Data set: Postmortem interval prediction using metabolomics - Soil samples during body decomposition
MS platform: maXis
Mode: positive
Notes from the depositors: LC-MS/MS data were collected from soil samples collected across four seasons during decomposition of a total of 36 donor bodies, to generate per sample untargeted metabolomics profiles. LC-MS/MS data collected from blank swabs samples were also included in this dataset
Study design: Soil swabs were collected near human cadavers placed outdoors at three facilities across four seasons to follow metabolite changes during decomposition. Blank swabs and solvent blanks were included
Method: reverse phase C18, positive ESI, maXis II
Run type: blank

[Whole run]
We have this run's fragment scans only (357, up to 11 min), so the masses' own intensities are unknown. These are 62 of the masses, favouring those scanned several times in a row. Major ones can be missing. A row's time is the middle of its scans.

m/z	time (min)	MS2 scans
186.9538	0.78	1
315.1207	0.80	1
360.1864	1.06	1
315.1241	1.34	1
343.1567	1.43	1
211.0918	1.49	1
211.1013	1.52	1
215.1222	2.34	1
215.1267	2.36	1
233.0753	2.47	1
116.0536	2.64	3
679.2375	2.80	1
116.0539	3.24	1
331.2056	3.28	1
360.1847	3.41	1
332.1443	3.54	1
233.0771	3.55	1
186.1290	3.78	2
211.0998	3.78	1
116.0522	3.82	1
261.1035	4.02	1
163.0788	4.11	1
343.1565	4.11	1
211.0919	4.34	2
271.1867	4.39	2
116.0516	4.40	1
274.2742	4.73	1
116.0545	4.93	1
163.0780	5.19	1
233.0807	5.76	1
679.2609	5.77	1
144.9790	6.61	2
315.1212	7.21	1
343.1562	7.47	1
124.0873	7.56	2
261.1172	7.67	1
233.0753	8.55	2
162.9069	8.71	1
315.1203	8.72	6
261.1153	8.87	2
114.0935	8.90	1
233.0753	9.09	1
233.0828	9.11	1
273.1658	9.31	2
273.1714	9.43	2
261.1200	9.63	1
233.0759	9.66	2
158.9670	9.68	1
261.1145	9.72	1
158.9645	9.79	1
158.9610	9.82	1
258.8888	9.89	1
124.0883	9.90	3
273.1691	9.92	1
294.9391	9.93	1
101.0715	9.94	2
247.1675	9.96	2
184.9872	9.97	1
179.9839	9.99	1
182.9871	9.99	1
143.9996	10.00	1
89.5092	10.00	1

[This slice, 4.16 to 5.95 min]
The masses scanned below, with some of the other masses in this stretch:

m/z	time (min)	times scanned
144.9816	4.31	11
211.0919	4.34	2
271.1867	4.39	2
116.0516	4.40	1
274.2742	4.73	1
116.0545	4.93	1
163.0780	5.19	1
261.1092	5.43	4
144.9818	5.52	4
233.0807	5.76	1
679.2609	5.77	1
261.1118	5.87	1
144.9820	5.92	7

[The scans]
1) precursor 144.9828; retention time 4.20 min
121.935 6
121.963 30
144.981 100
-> Tentative composition C5H2N2NaS+.

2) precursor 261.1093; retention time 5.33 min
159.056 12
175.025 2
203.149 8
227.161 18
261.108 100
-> Tentative composition C13H18NaO4+. Another ion of the same compound would help confirm this.

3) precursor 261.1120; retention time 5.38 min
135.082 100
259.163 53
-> The ion is C13H18NaO4+. Another ion of the same compound would help confirm this.

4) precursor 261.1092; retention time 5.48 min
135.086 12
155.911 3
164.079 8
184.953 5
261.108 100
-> The ion is C13H18NaO4+. Another ion of the same compound would help confirm this.

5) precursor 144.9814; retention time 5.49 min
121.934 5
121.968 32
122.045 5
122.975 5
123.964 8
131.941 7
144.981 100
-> Tentative composition C5H2N2NaS+. A better scan would help confirm this.

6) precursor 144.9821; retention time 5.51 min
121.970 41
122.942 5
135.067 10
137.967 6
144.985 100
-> The ion is C5H2N2NaS+. A better scan would help confirm this.

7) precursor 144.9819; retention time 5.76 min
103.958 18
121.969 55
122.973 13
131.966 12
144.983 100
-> Likely inorganic or metal-containing ion. (p = 0.80)

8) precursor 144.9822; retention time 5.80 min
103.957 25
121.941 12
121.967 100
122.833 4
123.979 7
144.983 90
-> The ion is C5H2N2NaS+. A better scan would help confirm this.

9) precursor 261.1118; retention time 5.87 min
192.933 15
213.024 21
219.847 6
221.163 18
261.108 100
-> The ion is C13H18NaO4+. Another ion of the same compound would help confirm this.

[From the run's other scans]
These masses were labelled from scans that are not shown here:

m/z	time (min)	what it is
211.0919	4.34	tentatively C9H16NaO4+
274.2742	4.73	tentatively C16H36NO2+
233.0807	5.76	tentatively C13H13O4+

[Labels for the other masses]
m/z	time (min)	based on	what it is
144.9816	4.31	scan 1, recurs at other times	tentatively C5H2N2NaS+ (perhaps background, or a peak's tail)
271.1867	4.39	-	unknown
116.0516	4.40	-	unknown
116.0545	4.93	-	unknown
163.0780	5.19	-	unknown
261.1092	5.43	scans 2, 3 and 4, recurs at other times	tentatively C13H18NaO4+ (perhaps background, or a peak's tail)
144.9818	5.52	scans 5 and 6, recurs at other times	tentatively C5H2N2NaS+ (perhaps background, or a peak's tail)
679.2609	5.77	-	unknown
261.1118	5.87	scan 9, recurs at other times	probably C13H18NaO4+ (perhaps background, or a peak's tail)
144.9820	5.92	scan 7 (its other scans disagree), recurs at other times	probably an inorganic or metal-containing ion (perhaps background, or a peak's tail)